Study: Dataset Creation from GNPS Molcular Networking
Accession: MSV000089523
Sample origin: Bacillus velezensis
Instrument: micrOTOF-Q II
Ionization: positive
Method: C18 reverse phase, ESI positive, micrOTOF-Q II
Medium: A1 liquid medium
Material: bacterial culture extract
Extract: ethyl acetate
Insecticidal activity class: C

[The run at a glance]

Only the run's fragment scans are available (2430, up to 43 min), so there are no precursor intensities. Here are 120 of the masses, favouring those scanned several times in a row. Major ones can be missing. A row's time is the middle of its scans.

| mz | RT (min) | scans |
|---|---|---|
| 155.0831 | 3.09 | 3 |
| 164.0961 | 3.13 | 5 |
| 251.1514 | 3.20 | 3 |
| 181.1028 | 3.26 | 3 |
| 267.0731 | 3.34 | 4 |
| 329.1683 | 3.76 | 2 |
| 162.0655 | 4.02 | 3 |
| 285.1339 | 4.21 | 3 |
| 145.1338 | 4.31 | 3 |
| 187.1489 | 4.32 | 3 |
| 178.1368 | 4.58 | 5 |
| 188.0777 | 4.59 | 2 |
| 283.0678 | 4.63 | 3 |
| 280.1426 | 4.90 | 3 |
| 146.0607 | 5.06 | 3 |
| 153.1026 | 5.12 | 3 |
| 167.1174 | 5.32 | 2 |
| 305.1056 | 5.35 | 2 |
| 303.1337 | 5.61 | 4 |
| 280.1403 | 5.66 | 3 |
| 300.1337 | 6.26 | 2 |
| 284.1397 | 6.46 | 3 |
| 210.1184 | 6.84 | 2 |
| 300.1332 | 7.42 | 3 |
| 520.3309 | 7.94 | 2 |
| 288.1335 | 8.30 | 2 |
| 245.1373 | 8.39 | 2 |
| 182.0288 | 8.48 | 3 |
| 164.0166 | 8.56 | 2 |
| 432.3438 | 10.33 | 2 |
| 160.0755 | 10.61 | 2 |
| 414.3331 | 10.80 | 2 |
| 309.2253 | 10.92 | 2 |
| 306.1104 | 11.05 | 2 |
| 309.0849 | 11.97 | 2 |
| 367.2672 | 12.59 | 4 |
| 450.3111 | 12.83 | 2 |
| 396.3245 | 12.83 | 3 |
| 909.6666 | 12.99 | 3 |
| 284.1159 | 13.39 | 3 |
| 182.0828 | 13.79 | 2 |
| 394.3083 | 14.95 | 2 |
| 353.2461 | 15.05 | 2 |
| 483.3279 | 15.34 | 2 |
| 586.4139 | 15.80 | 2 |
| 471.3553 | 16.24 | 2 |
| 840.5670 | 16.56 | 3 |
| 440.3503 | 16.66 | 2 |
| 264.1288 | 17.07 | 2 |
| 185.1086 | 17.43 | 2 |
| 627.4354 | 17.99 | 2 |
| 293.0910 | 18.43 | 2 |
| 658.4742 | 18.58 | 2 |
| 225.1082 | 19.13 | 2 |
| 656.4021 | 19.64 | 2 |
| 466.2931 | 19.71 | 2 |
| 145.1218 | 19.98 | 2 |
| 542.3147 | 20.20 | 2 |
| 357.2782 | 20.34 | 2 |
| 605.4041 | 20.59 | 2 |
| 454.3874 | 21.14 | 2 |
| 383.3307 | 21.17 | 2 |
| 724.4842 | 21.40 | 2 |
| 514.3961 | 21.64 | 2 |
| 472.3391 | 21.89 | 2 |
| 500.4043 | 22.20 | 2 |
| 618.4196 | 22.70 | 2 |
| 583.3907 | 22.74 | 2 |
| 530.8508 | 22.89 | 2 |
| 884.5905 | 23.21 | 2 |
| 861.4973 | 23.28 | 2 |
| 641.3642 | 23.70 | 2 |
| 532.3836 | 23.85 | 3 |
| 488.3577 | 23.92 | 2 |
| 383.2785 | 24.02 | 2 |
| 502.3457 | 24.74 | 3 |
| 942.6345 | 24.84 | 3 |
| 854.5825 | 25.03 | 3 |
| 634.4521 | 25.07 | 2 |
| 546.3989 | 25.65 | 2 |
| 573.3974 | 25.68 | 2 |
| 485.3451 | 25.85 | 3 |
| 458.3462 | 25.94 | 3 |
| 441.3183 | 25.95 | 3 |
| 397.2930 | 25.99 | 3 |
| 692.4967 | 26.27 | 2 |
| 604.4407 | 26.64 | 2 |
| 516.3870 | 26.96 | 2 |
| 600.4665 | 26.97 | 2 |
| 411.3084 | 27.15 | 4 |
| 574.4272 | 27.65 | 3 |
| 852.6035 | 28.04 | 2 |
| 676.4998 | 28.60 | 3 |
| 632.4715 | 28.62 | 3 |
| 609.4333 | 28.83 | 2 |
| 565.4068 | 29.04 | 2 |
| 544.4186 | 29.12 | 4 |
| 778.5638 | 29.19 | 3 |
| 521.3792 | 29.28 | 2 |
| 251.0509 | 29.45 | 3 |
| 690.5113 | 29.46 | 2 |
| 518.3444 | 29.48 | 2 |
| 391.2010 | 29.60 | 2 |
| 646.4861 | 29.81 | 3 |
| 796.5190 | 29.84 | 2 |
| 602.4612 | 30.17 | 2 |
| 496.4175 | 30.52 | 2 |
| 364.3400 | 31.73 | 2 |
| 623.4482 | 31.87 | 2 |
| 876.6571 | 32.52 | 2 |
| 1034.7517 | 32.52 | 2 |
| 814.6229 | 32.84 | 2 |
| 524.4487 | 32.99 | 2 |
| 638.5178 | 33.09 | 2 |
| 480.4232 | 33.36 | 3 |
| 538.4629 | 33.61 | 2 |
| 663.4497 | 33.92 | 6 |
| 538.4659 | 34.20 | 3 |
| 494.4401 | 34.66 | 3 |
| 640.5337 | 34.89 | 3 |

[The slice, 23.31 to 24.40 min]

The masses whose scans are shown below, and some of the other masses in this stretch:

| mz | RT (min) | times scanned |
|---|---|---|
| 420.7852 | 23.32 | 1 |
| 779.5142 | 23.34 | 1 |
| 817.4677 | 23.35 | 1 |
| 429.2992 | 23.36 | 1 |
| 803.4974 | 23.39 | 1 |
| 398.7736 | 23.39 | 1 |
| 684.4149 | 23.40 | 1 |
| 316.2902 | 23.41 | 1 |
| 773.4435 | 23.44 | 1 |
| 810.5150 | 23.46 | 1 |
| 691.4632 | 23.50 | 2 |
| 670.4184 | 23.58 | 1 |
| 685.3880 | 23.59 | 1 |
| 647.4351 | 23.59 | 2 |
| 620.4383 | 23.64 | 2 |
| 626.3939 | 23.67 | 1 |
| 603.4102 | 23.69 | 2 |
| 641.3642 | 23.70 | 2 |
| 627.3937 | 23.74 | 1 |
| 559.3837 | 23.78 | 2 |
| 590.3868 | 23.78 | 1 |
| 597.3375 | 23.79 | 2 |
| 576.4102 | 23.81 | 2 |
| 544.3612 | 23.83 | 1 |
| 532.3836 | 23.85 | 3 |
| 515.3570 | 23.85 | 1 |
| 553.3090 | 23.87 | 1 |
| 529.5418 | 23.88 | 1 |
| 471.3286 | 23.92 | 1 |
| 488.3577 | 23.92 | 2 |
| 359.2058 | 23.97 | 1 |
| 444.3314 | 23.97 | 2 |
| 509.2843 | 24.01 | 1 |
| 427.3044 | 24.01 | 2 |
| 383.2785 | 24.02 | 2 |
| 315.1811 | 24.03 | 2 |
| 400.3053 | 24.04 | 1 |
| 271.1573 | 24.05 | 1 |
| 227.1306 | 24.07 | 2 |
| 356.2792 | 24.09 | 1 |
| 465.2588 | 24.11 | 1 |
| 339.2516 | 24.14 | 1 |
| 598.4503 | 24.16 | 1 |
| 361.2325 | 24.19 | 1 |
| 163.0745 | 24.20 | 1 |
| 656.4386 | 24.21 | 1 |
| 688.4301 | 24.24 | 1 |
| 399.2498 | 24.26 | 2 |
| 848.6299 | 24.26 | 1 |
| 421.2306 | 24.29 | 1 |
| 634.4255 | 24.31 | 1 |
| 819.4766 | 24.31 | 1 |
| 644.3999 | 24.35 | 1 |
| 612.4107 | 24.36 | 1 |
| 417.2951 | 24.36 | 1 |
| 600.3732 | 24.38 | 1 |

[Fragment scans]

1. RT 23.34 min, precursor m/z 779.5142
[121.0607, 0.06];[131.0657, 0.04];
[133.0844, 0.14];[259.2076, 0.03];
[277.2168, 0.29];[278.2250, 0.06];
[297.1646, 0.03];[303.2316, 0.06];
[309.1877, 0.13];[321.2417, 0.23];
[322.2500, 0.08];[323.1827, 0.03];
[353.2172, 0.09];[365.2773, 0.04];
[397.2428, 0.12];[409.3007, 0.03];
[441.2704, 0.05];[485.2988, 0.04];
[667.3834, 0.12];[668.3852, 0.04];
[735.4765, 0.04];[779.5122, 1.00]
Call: Best ion formula, uncertain: C40H75O14+. Estimated probability 0.57.
Chance of each structure for C40H74O14 [M+H]+: CCCCCCCCc1ccc(OCCOCCOCCOCCOCCOCCOCCOCCOCCOCCOCCOCCOCCO)cc1 (15%); Triton X-100.13, CC(C)(C)CC(C)(C)c1ccc(OCCOCCOCCOCCOCCOCCOCCOCCOCCOCCOCCOCCOCCO)cc1 (7%); something else (78%)
Peak formulas, by exact mass: 133.0844 C6H13O3+; 277.2168 C18H29O2+; 297.1646 C23H21+; 303.2316 C20H31O2+; 309.1877 C14H29O7+; 321.2417 C20H33O3+; 323.1827 C18H27O5+; 353.2172 C16H33O8+; 397.2428 C18H37O9+; 441.2704 C20H41O10+; 485.2988 C22H45O11+; 667.3834 C32H59O14+; 779.5122 C40H75O14+ (precursor)

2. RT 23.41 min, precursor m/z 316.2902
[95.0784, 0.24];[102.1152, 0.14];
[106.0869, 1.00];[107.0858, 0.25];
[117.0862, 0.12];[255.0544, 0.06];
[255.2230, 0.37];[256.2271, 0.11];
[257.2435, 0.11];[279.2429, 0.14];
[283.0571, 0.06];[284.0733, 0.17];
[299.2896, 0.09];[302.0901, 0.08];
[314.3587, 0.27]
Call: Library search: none. No formula scored well. Small ions: 107.0858 C8H11+, 106.0869 C4H12NO2+.

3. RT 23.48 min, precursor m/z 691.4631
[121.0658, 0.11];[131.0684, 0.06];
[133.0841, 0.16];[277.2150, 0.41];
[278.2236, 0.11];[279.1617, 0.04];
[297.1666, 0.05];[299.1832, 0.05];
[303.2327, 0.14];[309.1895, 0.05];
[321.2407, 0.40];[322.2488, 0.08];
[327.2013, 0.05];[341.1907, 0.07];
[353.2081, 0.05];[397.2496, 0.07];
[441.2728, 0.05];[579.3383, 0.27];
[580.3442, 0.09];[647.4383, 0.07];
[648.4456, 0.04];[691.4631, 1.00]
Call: Best ion formula, uncertain: C36H67O12+. Estimated probability 0.59.
Chance of each structure for C36H66O12 [M+H]+: Octoxynol-11, CC(C)(C)CC(C)(C)c1ccc(OCCOCCOCCOCCOCCOCCOCCOCCOCCOCCOCCO)cc1 (20%); CCCCCCCCc1ccc(OCCOCCOCCOCCOCCOCCOCCOCCOCCOCCOCCO)cc1 (14%); something else (66%)
Peak formulas, by exact mass: 121.0658 C8H9O+; 131.0684 C6H11O3+; 133.0841 C6H13O3+; 277.2150 C18H29O2+; 297.1666 C16H25O5+; 299.1832 C16H27O5+; 303.2327 C20H31O2+; 309.1895 C14H29O7+; 321.2407 C20H33O3+; 327.2013 C14H31O8+; 353.2081 C23H29O3+; 579.3383 C28H51O12+; 647.4383 C34H63O11+ (loss of C2H4O); 691.4631 C36H67O12+ (precursor)

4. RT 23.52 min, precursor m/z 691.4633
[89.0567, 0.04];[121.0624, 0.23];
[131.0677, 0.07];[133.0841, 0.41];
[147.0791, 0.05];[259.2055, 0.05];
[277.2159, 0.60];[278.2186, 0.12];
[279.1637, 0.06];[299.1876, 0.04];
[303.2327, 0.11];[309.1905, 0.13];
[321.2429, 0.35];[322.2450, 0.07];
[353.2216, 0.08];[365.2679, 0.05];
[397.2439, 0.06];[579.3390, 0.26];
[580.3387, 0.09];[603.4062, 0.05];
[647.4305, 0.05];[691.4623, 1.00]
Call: Tentatively Octoxynol-11, CC(C)(C)CC(C)(C)c1ccc(OCCOCCOCCOCCOCCOCCOCCOCCOCCOCCOCCO)cc1 or a related isomer (C36H66O12, [M+H]+). Estimated probability 0.51.
Chance of each structure for C36H66O12 [M+H]+: Octoxynol-11, CC(C)(C)CC(C)(C)c1ccc(OCCOCCOCCOCCOCCOCCOCCOCCOCCOCCOCCO)cc1 (34%); CCCCCCCCc1ccc(OCCOCCOCCOCCOCCOCCOCCOCCOCCOCCOCCO)cc1 (11%); something else (55%)
Peak formulas, by exact mass: 121.0624 C8H9O+; 131.0677 C6H11O3+; 133.0841 C6H13O3+; 147.0791 C10H11O+; 259.2055 C18H27O+; 277.2159 C18H29O2+; 303.2327 C20H31O2+; 309.1905 C14H29O7+; 321.2429 C20H33O3+; 353.2216 C27H29+; 365.2679 C22H37O4+; 397.2439 C18H37O9+; 579.3390 C28H51O12+; 603.4062 C32H59O10+ (loss of C4H8O2); 647.4305 C34H63O11+ (loss of C2H4O); 691.4623 C36H67O12+ (precursor)

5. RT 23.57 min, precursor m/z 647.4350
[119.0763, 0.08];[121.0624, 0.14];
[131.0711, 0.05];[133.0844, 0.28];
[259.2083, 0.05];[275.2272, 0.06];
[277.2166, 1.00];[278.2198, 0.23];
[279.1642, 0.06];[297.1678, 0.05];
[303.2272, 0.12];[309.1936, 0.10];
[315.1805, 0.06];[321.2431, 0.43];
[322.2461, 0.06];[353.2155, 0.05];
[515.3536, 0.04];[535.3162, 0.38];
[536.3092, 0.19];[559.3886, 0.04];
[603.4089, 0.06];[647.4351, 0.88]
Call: Best ion formula, uncertain: C34H63O11+. Estimated probability 0.61.
Chance of each structure for C34H62O11 [M+H]+: Oxtoxynol-10, CC(C)(C)CC(C)(C)c1ccc(OCCOCCOCCOCCOCCOCCOCCOCCOCCOCCO)cc1 (14%); CC(C)(C)c1ccc(OCCOCCOCCOCCOCCOCCOCCOCCOCCOCCO)c(C(C)(C)C)c1 (6%); CCCCCCCCc1ccc(OCCOCCOCCOCCOCCOCCOCCOCCOCCOCCO)cc1 (5%); CCCCCCCCc1ccc(C(O)COCCOCCOCCOCCOCCOCCOCCOCCOCCO)cc1 (4%); CCCCCCCCc1ccccc1OCCOCCOCCOCCOCCOCCOCCOCCOCCOCCO (4%); something else (67%)
Peak formulas, by exact mass: 121.0624 C8H9O+; 131.0711 C6H11O3+; 133.0844 C6H13O3+; 277.2166 C18H29O2+; 297.1678 C16H25O5+; 303.2272 C20H31O2+; 315.1805 C16H27O6+; 321.2431 C20H33O3+; 353.2155 C16H33O8+; 515.3536 C28H51O8+; 603.4089 C32H59O10+ (loss of C2H4O); 647.4351 C34H63O11+ (precursor)

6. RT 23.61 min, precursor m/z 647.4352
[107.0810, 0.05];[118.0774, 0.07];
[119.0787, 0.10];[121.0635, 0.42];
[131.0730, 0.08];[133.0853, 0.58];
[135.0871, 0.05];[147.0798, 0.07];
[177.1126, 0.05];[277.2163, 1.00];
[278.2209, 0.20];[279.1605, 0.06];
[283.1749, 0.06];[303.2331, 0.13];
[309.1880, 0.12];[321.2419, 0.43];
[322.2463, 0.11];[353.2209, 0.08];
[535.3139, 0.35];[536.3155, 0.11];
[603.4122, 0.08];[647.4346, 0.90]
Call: Tentatively Oxtoxynol-10, CC(C)(C)CC(C)(C)c1ccc(OCCOCCOCCOCCOCCOCCOCCOCCOCCOCCO)cc1 or a related isomer (C34H62O11, [M+H]+). Estimated probability 0.51.
Chance of each structure for C34H62O11 [M+H]+: Oxtoxynol-10, CC(C)(C)CC(C)(C)c1ccc(OCCOCCOCCOCCOCCOCCOCCOCCOCCOCCO)cc1 (36%); CCCCCC(C)(C)c1ccc(OCCOCCOCCOCCOCCOCCOCCOCCOCCOCCO)cc1 (6%); CCCCCCCCc1ccc(OCCOCCOCCOCCOCCOCCOCCOCCOCCOCCO)cc1 (3%); something else (55%)
Peak formulas, by exact mass: 121.0635 C8H9O+; 133.0853 C6H13O3+; 147.0798 C10H11O+; 177.1126 C8H17O4+; 277.2163 C18H29O2+; 279.1605 C16H23O4+; 283.1749 C12H27O7+; 303.2331 C20H31O2+; 309.1880 C14H29O7+; 321.2419 C20H33O3+; 353.2209 C27H29+; 535.3139 C26H47O11+; 603.4122 C32H59O10+ (loss of C2H4O); 647.4346 C34H63O11+ (precursor)

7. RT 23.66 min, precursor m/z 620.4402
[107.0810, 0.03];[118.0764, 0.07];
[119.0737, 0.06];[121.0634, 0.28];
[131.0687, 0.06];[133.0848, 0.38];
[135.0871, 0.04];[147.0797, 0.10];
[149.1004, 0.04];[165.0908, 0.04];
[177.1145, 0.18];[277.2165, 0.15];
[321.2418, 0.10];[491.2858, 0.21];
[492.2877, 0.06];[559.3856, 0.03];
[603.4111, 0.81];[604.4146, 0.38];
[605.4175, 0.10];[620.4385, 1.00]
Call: Best ion formula, uncertain: C32H62NO10+. Estimated probability 0.89.
Peak formulas, by exact mass: 121.0634 C8H9O+; 131.0687 C6H11O3+; 133.0848 C6H13O3+; 147.0797 C10H11O+; 165.0908 C10H13O2+; 277.2165 C18H29O2+; 321.2418 C20H33O3+; 491.2858 C24H43O10+; 559.3856 C30H55O9+ (loss of C2H7NO); 603.4111 C32H59O10+ (loss of NH3); 620.4385 C32H62NO10+ (precursor)

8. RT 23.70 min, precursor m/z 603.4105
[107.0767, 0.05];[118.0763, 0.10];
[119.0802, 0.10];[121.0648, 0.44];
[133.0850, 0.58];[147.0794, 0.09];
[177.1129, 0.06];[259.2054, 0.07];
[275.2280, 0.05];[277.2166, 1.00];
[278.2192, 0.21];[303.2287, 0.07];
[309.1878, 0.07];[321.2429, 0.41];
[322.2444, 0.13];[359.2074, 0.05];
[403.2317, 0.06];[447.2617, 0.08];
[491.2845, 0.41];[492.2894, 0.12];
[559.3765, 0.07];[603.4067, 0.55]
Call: Best ion formula, uncertain: C32H59O10+. Estimated probability 0.59. Class: Phenol ethers.
Chance of each structure for C32H58O10 [M+H]+: Igepal CA, CC(C)(C)CC(C)(C)c1ccc(OCCOCCOCCOCCOCCOCCOCCOCCOCCO)cc1 (21%); CCCCCCCCc1ccc(OCCOCCOCCOCCOCCOCCOCCOCCOCCO)cc1 (9%); CCCCCCCCCCc1ccc(OC(O)COCCOCCOCCOCCOCCOCCOCCO)cc1 (4%); CC(C)CCCCCc1ccc(OCCOCCOCCOCCOCCOCCOCCOCCOCCO)cc1 (4%); CCCCCCCCc1ccccc1OCCOCCOCCOCCOCCOCCOCCOCCOCCO (3%); something else (59%)
Peak formulas, by exact mass: 121.0648 C8H9O+; 133.0850 C6H13O3+; 147.0794 C10H11O+; 177.1129 C8H17O4+; 259.2054 C18H27O+; 277.2166 C18H29O2+; 303.2287 C20H31O2+; 309.1878 C14H29O7+; 321.2429 C20H33O3+; 359.2074 C18H31O7+; 403.2317 C20H35O8+; 447.2617 C22H39O9+; 491.2845 C24H43O10+; 559.3765 C30H55O9+ (loss of C2H4O); 603.4067 C32H59O10+ (precursor)

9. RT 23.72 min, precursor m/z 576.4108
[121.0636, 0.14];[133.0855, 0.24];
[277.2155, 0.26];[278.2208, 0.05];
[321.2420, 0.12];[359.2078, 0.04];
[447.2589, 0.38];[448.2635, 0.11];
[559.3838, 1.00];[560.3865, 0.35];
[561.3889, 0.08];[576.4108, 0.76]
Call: [M+NH4]+ of C30H54O9; best candidate, uncertain: Anapoe-X-114, CC(C)(C)CC(C)(C)c1ccc(OCCOCCOCCOCCOCCOCCOCCOCCO)cc1. Estimated probability 0.63. Class: Benzene and substituted derivatives.
Chance of each structure for C30H54O9 [M+NH4]+: Anapoe-X-114, CC(C)(C)CC(C)(C)c1ccc(OCCOCCOCCOCCOCCOCCOCCOCCO)cc1 (63%); something else (37%)
Peak formulas, by exact mass: 121.0636 C8H9O+; 133.0855 C6H13O3+; 277.2155 C18H29O2+; 359.2078 C18H31O7+; 447.2589 C22H39O9+; 559.3838 C30H55O9+ (loss of NH3); 576.4108 C30H58NO9+ (precursor)

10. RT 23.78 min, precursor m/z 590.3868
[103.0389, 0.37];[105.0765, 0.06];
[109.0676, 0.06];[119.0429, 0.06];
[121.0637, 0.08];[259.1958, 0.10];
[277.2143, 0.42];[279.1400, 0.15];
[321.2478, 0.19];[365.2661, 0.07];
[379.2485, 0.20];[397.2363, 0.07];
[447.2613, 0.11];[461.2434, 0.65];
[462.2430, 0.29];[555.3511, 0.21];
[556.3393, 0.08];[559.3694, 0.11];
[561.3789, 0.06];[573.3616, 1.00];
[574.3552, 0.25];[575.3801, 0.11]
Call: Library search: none. No formula scored well. Mass differences fit NH3 to 573.3616, H2O + NH3 to 555.3511.

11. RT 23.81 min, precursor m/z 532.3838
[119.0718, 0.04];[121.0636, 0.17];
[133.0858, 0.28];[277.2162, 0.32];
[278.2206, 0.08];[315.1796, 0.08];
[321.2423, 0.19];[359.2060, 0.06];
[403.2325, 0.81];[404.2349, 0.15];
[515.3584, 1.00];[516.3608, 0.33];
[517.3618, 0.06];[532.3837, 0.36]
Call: [M+NH4]+ of C28H50O8, probably CC(C)(C)CC(C)(C)c1ccc(OCCOCCOCCOCCOCCOCCOCCO)cc1. Estimated probability 0.74. Class: Benzene and substituted derivatives.
Chance of each structure for C28H50O8 [M+NH4]+: CC(C)(C)CC(C)(C)c1ccc(OCCOCCOCCOCCOCCOCCOCCO)cc1 (74%); CCCCCC(C)(C)c1ccc(OCCOCCOCCOCCOCCOCCOCCO)cc1 (4%); something else (22%)
Peak formulas, by exact mass: 121.0636 C8H9O+; 277.2162 C18H29O2+ (*CCOCCOc1ccc(C(C)(C)CC(C)(C)C)cc1); 315.1796 C16H27O6+; 359.2060 C18H31O7+; 403.2325 C20H35O8+ (*c1ccc(OCCOCCOCCOCCOCCOCCOCCO)cc1); 515.3584 C28H51O8+ (loss of NH3); 532.3837 C28H54NO8+ (precursor)

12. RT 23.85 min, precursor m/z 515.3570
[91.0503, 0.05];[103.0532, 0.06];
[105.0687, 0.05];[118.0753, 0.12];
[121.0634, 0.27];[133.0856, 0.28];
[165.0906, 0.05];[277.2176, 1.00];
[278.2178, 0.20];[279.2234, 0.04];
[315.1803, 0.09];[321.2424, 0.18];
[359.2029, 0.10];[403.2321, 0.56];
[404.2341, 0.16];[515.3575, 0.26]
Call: Appears at about the same time as scan 11, and together they fit one molecule, C28H50O8, as [M+NH4]+ there and [M+H]+ here. [M+H]+ of C28H50O8; best candidate, uncertain: CC(C)(C)CC(C)(C)c1ccc(OCCOCCOCCOCCOCCOCCOCCO)cc1. Estimated probability 0.59. Class: Benzene and substituted derivatives.
Chance of each structure for C28H50O8 [M+H]+: CC(C)(C)CC(C)(C)c1ccc(OCCOCCOCCOCCOCCOCCOCCO)cc1 (59%); something else (41%)
Peak formulas, by exact mass: 103.0532 C8H7+; 105.0687 C8H9+; 121.0634 C8H9O+; 165.0906 C10H13O2+; 277.2176 C18H29O2+; 315.1803 C16H27O6+; 321.2424 C20H33O3+; 359.2029 C18H31O7+; 403.2321 C20H35O8+; 515.3575 C28H51O8+ (precursor)

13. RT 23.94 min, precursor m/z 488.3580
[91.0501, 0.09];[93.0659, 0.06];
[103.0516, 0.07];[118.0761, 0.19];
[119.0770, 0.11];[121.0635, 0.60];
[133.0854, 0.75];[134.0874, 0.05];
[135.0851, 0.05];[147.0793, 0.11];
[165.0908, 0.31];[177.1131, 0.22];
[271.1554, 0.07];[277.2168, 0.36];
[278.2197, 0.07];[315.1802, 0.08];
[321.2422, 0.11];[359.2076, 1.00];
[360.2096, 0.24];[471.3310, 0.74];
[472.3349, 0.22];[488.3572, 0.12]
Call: [M+NH4]+ of C26H46O7, probably CC(C)(C)CC(C)(C)c1ccc(OCCOCCOCCOCCOCCOCCO)cc1. Estimated probability 0.72. Class: Benzene and substituted derivatives.
Chance of each structure for C26H46O7 [M+NH4]+: CC(C)(C)CC(C)(C)c1ccc(OCCOCCOCCOCCOCCOCCO)cc1 (72%); something else (28%)
Peak formulas, by exact mass: 121.0635 C8H9O+; 147.0793 C10H11O+; 165.0908 C10H13O2+; 271.1554 C14H23O5+; 315.1802 C16H27O6+; 359.2076 C18H31O7+ (*c1ccc(OCCOCCOCCOCCOCCOCCO)cc1); 471.3310 C26H47O7+ (loss of NH3); 488.3572 C26H50NO7+ (precursor)

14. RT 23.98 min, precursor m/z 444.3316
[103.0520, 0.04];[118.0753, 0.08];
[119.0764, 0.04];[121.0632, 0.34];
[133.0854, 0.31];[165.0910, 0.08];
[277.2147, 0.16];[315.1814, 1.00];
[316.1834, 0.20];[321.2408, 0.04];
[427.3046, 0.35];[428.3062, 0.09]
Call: [M+NH4]+ of C24H42O6, probably CC(C)(C)CC(C)(C)c1ccc(OCCOCCOCCOCCOCCO)cc1. Estimated probability 0.72.
Chance of each structure for C24H42O6 [M+NH4]+: CC(C)(C)CC(C)(C)c1ccc(OCCOCCOCCOCCOCCO)cc1 (72%); something else (28%)
Peak formulas, by exact mass: 103.0520 C8H7+; 121.0632 C8H9O+; 165.0910 C10H13O2+; 315.1814 C16H27O6+ (*c1ccc(OCCOCCOCCOCCOCCO)cc1); 427.3046 C24H43O6+ (loss of NH3)

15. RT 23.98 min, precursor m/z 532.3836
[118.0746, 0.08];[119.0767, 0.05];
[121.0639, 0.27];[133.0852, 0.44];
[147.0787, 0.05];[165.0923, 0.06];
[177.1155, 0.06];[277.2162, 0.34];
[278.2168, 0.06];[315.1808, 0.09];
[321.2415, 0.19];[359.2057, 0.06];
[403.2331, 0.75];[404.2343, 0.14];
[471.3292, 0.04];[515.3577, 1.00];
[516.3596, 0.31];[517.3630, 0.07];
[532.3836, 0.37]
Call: [M+NH4]+ of C28H50O8; best candidate, uncertain: CC(C)(C)CC(C)(C)c1ccc(OCCOCCOCCOCCOCCOCCOCCO)cc1. Estimated probability 0.69. Class: Benzene and substituted derivatives.
Chance of each structure for C28H50O8 [M+NH4]+: CC(C)(C)CC(C)(C)c1ccc(OCCOCCOCCOCCOCCOCCOCCO)cc1 (69%); CCCCCC(C)(C)c1ccc(OCCOCCOCCOCCOCCOCCOCCO)cc1 (3%); something else (28%)
Peak formulas, by exact mass: 121.0639 C8H9O+; 147.0787 C10H11O+; 277.2162 C18H29O2+; 315.1808 C16H27O6+; 359.2057 C18H31O7+; 403.2331 C20H35O8+; 471.3292 C26H47O7+ (loss of C2H7NO); 515.3577 C28H51O8+ (loss of NH3); 532.3836 C28H54NO8+ (precursor)

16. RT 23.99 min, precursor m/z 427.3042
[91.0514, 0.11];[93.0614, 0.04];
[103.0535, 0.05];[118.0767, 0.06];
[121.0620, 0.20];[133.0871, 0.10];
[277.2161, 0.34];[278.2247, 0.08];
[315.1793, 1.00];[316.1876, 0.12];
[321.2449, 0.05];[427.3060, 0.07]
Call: Appears at about the same time as scan 14, and together they fit one molecule, C24H42O6, as [M+NH4]+ there and [M+H]+ here. [M+H]+ of C24H42O6; best candidate, uncertain: CC(C)(C)CC(C)(C)c1ccc(OCCOCCOCCOCCOCCO)cc1. Estimated probability 0.66.
Chance of each structure for C24H42O6 [M+H]+: CC(C)(C)CC(C)(C)c1ccc(OCCOCCOCCOCCOCCO)cc1 (66%); something else (34%)
Peak formulas, by exact mass: 103.0535 C8H7+; 277.2161 C18H29O2+; 315.1793 C16H27O6+; 427.3060 C24H43O6+ (precursor)

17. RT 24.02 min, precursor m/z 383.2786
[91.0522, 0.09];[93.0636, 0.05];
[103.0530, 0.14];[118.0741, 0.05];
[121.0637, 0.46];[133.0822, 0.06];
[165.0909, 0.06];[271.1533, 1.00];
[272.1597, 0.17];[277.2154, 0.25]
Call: [M+H]+ of C22H38O5; best candidate, uncertain: Triton X-45(n=4), CC(C)(C)CC(C)(C)c1ccc(OCCOCCOCCOCCO)cc1. Estimated probability 0.65.
Chance of each structure for C22H38O5 [M+H]+: Triton X-45(n=4), CC(C)(C)CC(C)(C)c1ccc(OCCOCCOCCOCCO)cc1 (65%); CCCCCC(C)(C)c1ccc(OCCOCCOCCOCCO)cc1 (4%); something else (31%)
Peak formulas, by exact mass: 91.0522 C7H7+; 103.0530 C8H7+; 121.0637 C8H9O+; 165.0909 C10H13O2+; 271.1533 C14H23O5+; 277.2154 C18H29O2+

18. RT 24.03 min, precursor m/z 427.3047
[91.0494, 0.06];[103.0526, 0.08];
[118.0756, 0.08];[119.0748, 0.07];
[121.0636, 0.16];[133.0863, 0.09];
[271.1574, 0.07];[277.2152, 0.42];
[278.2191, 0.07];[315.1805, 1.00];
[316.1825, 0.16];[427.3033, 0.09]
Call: Elutes with scan 14, and the two masses fit one molecule, C24H42O6, as [M+NH4]+ there and [M+H]+ here. [M+H]+ of C24H42O6; best candidate, uncertain: CC(C)(C)CC(C)(C)c1ccc(OCCOCCOCCOCCOCCO)cc1. Estimated probability 0.68. Class: Benzene and substituted derivatives.
Chance of each structure for C24H42O6 [M+H]+: CC(C)(C)CC(C)(C)c1ccc(OCCOCCOCCOCCOCCO)cc1 (68%); something else (32%)
Peak formulas, by exact mass: 103.0526 C8H7+; 121.0636 C8H9O+; 277.2152 C18H29O2+; 315.1805 C16H27O6+; 427.3033 C24H43O6+ (precursor)

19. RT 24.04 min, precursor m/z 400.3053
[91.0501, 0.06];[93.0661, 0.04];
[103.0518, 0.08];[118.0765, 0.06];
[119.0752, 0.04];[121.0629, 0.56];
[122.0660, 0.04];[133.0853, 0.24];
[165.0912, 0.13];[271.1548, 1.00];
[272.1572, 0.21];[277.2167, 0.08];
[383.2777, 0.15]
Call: Elutes with scan 17, and the two masses fit one molecule, C22H38O5, as [M+H]+ there and [M+NH4]+ here. [M+NH4]+ of C22H38O5; best candidate, uncertain: Triton X-45(n=4), CC(C)(C)CC(C)(C)c1ccc(OCCOCCOCCOCCO)cc1. Estimated probability 0.50. Class: Benzene and substituted derivatives.
Chance of each structure for C22H38O5 [M+NH4]+: Triton X-45(n=4), CC(C)(C)CC(C)(C)c1ccc(OCCOCCOCCOCCO)cc1 (50%); CCCCCC(C)(C)c1ccc(OCCOCCOCCOCCO)cc1 (3%); something else (47%)
Peak formulas, by exact mass: 121.0629 C8H9O+; 165.0912 C10H13O2+; 271.1548 C14H23O5+; 383.2777 C22H39O5+ (loss of NH3)

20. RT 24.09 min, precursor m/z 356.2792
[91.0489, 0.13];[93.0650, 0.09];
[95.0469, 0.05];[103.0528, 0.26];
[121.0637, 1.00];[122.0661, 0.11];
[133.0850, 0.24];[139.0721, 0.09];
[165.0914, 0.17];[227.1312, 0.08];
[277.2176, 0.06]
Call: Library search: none. Ranked ion formulas (unconfirmed): C20H38NO4+, score 0.70. Under C20H38NO4+: fragment formulas: 277.2176 C18H29O2+, 165.0914 C10H13O2+, 121.0637 C8H9O+, 103.0528 C8H7+, 95.0469 C6H7O+.

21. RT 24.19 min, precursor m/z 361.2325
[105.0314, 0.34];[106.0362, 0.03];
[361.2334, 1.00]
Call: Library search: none. Ranked ion formulas (unconfirmed): C17H33N2O6+, score 0.15.

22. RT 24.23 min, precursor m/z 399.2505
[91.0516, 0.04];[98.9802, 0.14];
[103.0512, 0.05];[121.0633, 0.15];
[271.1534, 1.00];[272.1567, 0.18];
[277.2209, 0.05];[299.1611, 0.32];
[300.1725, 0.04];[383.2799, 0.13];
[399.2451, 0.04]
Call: Best ion formula, uncertain: C18H40O7P+. A better scan would help confirm this. Some main peaks are unassigned, so the spectrum may be mixed.

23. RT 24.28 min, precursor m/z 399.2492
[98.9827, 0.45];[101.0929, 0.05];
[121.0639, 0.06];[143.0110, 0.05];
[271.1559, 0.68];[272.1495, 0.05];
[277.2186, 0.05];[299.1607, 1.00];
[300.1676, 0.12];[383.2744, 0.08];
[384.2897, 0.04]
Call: [M+H]+ of C18H39O7P; best candidate, uncertain: Tri(butoxyethyl)phosphate, CCCCOCCOP(=O)(OCCOCCCC)OCCOCCCC. A better scan would help confirm this. Estimated probability 0.53.
Chance of each structure for C18H39O7P [M+H]+: Tri(butoxyethyl)phosphate, CCCCOCCOP(=O)(OCCOCCCC)OCCOCCCC (61%); tris(1-propoxypropyl) phosphate, CCCOC(CC)OP(=O)(OC(CC)OCCC)OC(CC)OCCC (3%); something else (36%)
Peak formulas, by exact mass: 98.9827 H4O4P+; 121.0639 C8H9O+; 299.1607 C12H28O6P+

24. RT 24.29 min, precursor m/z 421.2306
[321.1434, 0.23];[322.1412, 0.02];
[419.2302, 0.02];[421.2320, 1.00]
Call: Comes out with scan 23, and the two masses fit one molecule, C18H39O7P, as [M+H]+ there and [M+Na]+ here. [M+Na]+ of C18H39O7P; best candidate, uncertain: Tri(butoxyethyl)phosphate, CCCCOCCOP(=O)(OCCOCCCC)OCCOCCCC. Estimated probability 0.60.
Chance of each structure for C18H39O7P [M+Na]+: Tri(butoxyethyl)phosphate, CCCCOCCOP(=O)(OCCOCCCC)OCCOCCCC (60%); something else (40%)
Peak formulas, by exact mass: 321.1434 C12H27NaO6P+; 421.2320 C18H39NaO7P+ (precursor)

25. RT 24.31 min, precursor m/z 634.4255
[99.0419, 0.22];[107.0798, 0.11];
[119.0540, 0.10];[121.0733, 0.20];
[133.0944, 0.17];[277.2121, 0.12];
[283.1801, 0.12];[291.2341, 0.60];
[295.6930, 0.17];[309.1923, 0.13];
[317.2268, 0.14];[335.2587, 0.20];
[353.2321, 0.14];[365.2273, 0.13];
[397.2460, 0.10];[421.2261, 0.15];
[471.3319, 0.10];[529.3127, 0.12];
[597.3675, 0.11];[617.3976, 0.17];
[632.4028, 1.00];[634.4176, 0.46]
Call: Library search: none. No formula scored well. Mass differences fit NH3 to 617.3976.

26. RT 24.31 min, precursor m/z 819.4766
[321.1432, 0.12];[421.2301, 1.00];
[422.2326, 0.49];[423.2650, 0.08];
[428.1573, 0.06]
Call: Comes out with scan 23, and the two masses fit one molecule, C18H39O7P, as [M+H]+ there and [2M+Na]+ here. Tentatively Tri(butoxyethyl)phosphate, CCCCOCCOP(=O)(OCCOCCCC)OCCOCCCC or a related isomer (C18H39O7P, [2M+Na]+). This ion alone may not settle the call. Estimated probability 0.62.

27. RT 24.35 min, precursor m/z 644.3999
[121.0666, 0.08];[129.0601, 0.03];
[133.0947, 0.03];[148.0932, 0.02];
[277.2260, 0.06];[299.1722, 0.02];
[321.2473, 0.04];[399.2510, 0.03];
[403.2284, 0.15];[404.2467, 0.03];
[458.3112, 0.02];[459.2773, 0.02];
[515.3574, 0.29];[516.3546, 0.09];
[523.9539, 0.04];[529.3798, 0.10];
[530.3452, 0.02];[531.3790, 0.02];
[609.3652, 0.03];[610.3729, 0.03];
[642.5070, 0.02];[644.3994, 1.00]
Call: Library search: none. No formula scored well. Mass differences fit C5H7NO3 to 515.3574. Small ions: 133.0947 C5H13N2O2+.

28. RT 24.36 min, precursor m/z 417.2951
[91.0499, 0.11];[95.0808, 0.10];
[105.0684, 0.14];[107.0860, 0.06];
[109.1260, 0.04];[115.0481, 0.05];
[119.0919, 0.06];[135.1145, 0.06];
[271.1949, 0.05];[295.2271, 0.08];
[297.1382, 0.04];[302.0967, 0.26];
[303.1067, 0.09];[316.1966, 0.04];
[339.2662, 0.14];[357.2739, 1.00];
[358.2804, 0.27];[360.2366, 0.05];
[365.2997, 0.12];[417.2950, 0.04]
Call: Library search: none. Ranked ion formulas (unconfirmed): C21H41N2O6+, score 0.09. Mass differences fit C2H4O2 to 357.2739. Small ions: 107.0860 C8H11+.

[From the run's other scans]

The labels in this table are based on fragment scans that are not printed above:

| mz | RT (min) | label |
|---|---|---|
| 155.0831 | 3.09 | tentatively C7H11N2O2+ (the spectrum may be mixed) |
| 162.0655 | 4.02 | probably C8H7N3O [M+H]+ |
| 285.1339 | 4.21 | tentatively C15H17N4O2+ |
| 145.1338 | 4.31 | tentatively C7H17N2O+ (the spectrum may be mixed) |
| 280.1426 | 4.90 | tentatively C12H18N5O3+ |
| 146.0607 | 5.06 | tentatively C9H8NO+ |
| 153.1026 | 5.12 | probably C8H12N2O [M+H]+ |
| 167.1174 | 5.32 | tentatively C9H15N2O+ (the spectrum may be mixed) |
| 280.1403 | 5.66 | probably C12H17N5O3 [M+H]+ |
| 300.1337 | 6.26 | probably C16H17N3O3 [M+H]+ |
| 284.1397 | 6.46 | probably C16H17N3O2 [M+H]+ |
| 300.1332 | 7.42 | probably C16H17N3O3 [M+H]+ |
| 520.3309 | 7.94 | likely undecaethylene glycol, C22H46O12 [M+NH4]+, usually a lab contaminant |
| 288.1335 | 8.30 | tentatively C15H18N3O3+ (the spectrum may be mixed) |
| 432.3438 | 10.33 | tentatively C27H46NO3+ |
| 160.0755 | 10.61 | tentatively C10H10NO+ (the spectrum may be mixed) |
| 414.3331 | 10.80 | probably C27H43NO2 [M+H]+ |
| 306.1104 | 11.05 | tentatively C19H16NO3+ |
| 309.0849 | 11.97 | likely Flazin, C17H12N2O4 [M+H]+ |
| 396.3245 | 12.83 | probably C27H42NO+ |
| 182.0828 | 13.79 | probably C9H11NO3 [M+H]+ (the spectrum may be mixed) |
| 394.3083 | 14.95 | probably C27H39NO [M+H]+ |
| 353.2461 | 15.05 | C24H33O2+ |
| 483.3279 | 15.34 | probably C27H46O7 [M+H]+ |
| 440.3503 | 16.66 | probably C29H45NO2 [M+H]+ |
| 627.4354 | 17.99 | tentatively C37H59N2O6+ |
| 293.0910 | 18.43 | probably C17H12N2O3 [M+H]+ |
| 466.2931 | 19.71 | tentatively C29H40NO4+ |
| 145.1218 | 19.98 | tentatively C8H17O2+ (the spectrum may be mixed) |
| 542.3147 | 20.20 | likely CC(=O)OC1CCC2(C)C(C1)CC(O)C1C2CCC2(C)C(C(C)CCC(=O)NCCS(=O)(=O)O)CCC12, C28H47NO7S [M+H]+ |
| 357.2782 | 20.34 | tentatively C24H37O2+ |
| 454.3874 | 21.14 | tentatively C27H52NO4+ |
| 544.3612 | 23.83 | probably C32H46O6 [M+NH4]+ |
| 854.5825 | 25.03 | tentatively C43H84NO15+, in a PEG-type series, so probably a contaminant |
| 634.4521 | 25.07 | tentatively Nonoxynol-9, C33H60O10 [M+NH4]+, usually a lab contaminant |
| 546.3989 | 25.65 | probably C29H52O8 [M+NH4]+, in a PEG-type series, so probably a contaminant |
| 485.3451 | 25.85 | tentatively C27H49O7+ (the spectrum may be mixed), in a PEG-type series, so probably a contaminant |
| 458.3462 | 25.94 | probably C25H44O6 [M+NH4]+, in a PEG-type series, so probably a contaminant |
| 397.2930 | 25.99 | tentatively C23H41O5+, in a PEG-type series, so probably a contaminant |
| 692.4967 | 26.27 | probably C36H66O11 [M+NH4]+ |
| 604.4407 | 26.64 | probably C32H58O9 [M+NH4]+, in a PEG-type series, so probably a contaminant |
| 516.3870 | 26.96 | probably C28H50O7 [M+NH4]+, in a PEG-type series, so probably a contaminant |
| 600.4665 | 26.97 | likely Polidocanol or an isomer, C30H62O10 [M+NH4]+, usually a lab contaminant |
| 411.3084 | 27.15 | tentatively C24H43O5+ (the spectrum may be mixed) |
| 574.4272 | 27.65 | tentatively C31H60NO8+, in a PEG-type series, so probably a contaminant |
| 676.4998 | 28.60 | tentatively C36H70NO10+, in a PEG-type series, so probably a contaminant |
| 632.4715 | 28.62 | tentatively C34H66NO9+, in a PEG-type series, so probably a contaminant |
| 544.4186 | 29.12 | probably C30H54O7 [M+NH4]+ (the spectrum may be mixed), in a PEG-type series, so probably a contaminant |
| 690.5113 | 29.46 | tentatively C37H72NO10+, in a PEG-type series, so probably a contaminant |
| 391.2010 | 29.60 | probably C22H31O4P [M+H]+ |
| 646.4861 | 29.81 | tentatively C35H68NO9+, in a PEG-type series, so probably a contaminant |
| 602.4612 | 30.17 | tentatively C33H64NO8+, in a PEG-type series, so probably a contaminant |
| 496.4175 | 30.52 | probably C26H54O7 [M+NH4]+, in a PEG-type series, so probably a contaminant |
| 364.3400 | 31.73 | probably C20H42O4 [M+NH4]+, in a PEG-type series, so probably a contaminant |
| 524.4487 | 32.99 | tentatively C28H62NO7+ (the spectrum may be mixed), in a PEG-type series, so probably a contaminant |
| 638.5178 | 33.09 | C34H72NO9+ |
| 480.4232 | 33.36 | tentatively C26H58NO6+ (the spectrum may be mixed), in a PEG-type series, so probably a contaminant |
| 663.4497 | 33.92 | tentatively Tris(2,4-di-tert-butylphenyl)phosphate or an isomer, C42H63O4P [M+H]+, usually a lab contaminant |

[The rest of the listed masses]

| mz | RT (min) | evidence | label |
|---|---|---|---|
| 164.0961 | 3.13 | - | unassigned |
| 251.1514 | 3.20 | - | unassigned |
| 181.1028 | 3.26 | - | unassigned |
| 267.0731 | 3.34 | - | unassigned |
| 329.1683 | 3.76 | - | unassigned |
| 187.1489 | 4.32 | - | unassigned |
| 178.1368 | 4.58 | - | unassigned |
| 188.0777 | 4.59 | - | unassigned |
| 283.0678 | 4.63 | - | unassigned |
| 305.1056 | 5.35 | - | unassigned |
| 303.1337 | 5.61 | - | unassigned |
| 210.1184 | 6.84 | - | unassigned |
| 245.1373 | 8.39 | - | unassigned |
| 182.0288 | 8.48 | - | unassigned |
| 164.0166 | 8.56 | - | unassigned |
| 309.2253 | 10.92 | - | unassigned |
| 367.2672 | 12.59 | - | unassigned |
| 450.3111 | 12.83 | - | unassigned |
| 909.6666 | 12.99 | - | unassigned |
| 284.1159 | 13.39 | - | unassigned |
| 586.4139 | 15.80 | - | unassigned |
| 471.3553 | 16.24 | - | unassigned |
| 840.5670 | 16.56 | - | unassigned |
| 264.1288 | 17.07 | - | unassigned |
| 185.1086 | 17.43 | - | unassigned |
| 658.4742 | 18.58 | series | probably an ethoxylated polymer, in a series 44.026 Da apart in neutral mass |
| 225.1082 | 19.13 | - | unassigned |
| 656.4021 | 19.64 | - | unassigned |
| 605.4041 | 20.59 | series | probably an ethoxylated polymer, in a series 44.026 Da apart in neutral mass |
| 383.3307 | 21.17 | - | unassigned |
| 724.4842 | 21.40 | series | probably an ethoxylated polymer, in a series 44.026 Da apart in neutral mass |
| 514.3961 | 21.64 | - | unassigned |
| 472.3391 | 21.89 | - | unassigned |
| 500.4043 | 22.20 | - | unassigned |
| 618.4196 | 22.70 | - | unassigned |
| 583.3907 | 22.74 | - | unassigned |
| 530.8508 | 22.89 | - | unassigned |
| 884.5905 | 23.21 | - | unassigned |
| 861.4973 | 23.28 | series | probably an ethoxylated polymer, in a series 44.026 Da apart in neutral mass |
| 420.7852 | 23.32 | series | probably an ethoxylated polymer, in a series 44.026 Da apart in neutral mass |
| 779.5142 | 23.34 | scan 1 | tentatively C40H75O14+ |
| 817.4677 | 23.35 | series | probably an ethoxylated polymer, in a series 44.026 Da apart in neutral mass |
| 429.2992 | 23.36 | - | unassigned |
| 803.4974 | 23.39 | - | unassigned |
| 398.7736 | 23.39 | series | probably an ethoxylated polymer, in a series 44.026 Da apart in neutral mass |
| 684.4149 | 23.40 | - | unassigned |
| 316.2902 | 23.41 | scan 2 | unassigned |
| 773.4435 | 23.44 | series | probably an ethoxylated polymer, in a series 44.026 Da apart in neutral mass |
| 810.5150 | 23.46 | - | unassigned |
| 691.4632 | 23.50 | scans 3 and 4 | tentatively Octoxynol-11 or an isomer, C36H66O12 [M+H]+, usually a lab contaminant |
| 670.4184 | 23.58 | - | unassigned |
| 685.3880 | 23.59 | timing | probably [M+K]+ of the molecule that gives 647.4351 (tentatively Oxtoxynol-10 or an isomer), usually a lab contaminant |
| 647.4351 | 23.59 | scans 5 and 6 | tentatively Oxtoxynol-10 or an isomer, C34H62O11 [M+H]+, usually a lab contaminant |
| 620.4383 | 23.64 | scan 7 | tentatively C32H62NO10+, in a PEG-type series, so probably a contaminant |
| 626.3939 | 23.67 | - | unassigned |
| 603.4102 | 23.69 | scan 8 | tentatively C32H59O10+ |
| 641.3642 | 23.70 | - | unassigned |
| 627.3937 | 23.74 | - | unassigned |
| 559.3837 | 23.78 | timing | probably [M+H]+ of the molecule that gives 576.4102 (tentatively Anapoe-X-114), usually a lab contaminant |
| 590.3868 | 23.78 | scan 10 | unassigned |
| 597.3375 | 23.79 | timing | probably [M+K]+ of the molecule that gives 576.4102 (tentatively Anapoe-X-114), usually a lab contaminant |
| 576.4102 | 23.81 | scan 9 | tentatively Anapoe-X-114, C30H54O9 [M+NH4]+, usually a lab contaminant |
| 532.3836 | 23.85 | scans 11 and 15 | likely CC(C)(C)CC(C)(C)c1ccc(OCCOCCOCCOCCOCCOCCOCCO)cc1, C28H50O8 [M+NH4]+, usually a lab contaminant |
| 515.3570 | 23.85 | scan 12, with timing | probably [M+H]+ of the molecule that gives 532.3836 (C28H50O8), usually a lab contaminant |
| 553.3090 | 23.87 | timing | probably [M+K]+ of the molecule that gives 532.3836 (C28H50O8), usually a lab contaminant |
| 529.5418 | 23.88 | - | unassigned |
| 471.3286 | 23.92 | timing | probably [M+H]+ of the molecule that gives 488.3577 (C26H46O7), usually a lab contaminant |
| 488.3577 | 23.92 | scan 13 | likely CC(C)(C)CC(C)(C)c1ccc(OCCOCCOCCOCCOCCOCCO)cc1, C26H46O7 [M+NH4]+, usually a lab contaminant |
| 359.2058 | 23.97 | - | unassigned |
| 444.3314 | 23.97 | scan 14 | likely CC(C)(C)CC(C)(C)c1ccc(OCCOCCOCCOCCOCCO)cc1, C24H42O6 [M+NH4]+, usually a lab contaminant |
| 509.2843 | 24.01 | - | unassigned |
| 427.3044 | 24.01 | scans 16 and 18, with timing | probably [M+H]+ of the molecule that gives 444.3314 (likely CC(C)(C)CC(C)(C)c1ccc(OCCOCCOCCOCCOCCO)cc1), usually a lab contaminant |
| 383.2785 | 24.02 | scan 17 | tentatively Triton X-45(n=4), C22H38O5 [M+H]+, usually a lab contaminant |
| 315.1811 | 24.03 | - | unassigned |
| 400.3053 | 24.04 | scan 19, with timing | probably [M+NH4]+ of the molecule that gives 383.2785 (tentatively Triton X-45(n=4)), usually a lab contaminant |
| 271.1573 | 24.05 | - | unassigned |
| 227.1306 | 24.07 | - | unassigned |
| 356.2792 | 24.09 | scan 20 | unassigned |
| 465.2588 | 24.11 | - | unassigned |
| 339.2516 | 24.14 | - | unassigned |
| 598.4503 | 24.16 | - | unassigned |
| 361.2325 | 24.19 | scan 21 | unassigned |
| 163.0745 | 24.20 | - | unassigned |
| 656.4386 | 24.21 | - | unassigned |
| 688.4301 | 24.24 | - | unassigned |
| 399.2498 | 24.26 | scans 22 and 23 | tentatively Tri(butoxyethyl)phosphate, C18H39O7P [M+H]+, usually a lab contaminant |
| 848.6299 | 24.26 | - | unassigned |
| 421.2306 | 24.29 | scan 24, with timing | probably [M+Na]+ of the molecule that gives 399.2498 (tentatively Tri(butoxyethyl)phosphate), usually a lab contaminant |
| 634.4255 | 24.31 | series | probably an ethoxylated polymer, in a series 44.026 Da apart in neutral mass |
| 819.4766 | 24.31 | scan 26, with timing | probably [2M+Na]+ of the molecule that gives 399.2498 (tentatively Tri(butoxyethyl)phosphate), usually a lab contaminant |
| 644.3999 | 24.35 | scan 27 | unassigned |
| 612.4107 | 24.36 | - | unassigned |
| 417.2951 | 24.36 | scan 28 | unassigned |
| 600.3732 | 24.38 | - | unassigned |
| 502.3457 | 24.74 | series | probably an ethoxylated polymer, in a series 44.026 Da apart in neutral mass |
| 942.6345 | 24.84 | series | probably an ethoxylated polymer, in a series 44.026 Da apart in neutral mass |
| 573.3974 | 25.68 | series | probably an ethoxylated polymer, in a series 44.026 Da apart in neutral mass |
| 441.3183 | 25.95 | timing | probably [M+H]+ of the molecule that gives 458.3462 (C25H44O6), in a PEG-type series, so probably a contaminant |
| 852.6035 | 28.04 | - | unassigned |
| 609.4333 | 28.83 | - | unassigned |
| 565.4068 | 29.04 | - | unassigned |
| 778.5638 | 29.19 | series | probably an ethoxylated polymer, in a series 44.026 Da apart in neutral mass |
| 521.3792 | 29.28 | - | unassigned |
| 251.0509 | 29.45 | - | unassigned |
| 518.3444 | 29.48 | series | probably an ethoxylated polymer, in a series 44.026 Da apart in neutral mass |
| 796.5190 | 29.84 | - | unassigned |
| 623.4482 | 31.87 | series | probably an ethoxylated polymer, in a series 44.026 Da apart in neutral mass |
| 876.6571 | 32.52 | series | probably an ethoxylated polymer, in a series 44.026 Da apart in neutral mass |
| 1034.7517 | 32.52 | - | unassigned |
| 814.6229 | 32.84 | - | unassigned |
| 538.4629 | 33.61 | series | probably an ethoxylated polymer, in a series 44.026 Da apart in neutral mass |
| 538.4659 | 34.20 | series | probably an ethoxylated polymer, in a series 44.026 Da apart in neutral mass |
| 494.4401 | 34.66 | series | probably an ethoxylated polymer, in a series 44.026 Da apart in neutral mass |
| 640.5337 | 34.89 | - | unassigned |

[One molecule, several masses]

- At 23.59 min, 2 masses probably come from one molecule, tentatively Oxtoxynol-10 or an isomer (C34H62O11), usually a lab contaminant: 647.4351 [M+H]+ and 685.3880 [M+K]+.
- At 23.81 min, 3 masses probably come from one molecule, tentatively Anapoe-X-114 (C30H54O9), usually a lab contaminant: 576.4102 [M+NH4]+, 559.3837 [M+H]+ and 597.3375 [M+K]+.
- At 23.85 min, 3 masses probably come from one molecule, likely CC(C)(C)CC(C)(C)c1ccc(OCCOCCOCCOCCOCCOCCOCCO)cc1 (C28H50O8), usually a lab contaminant: 532.3836 [M+NH4]+, 515.3570 [M+H]+ and 553.3090 [M+K]+.
- At 23.92 min, 2 masses probably come from one molecule, likely CC(C)(C)CC(C)(C)c1ccc(OCCOCCOCCOCCOCCOCCO)cc1 (C26H46O7), usually a lab contaminant: 488.3577 [M+NH4]+ and 471.3286 [M+H]+.
- At 23.97 min, 2 masses probably come from one molecule, likely CC(C)(C)CC(C)(C)c1ccc(OCCOCCOCCOCCOCCO)cc1 (C24H42O6), usually a lab contaminant: 444.3314 [M+NH4]+ and 427.3044 [M+H]+.
- At 24.02 min, 2 masses probably come from one molecule, tentatively Triton X-45(n=4) (C22H38O5), usually a lab contaminant: 383.2785 [M+H]+ and 400.3053 [M+NH4]+.
- At 24.26 min, 3 masses probably come from one molecule, tentatively Tri(butoxyethyl)phosphate (C18H39O7P), usually a lab contaminant: 399.2498 [M+H]+, 421.2306 [M+Na]+ and 819.4766 [2M+Na]+.
- At 25.94 min, 2 masses probably come from one molecule, C25H44O6, in a PEG-type series, so probably a contaminant: 458.3462 [M+NH4]+ and 441.3183 [M+H]+.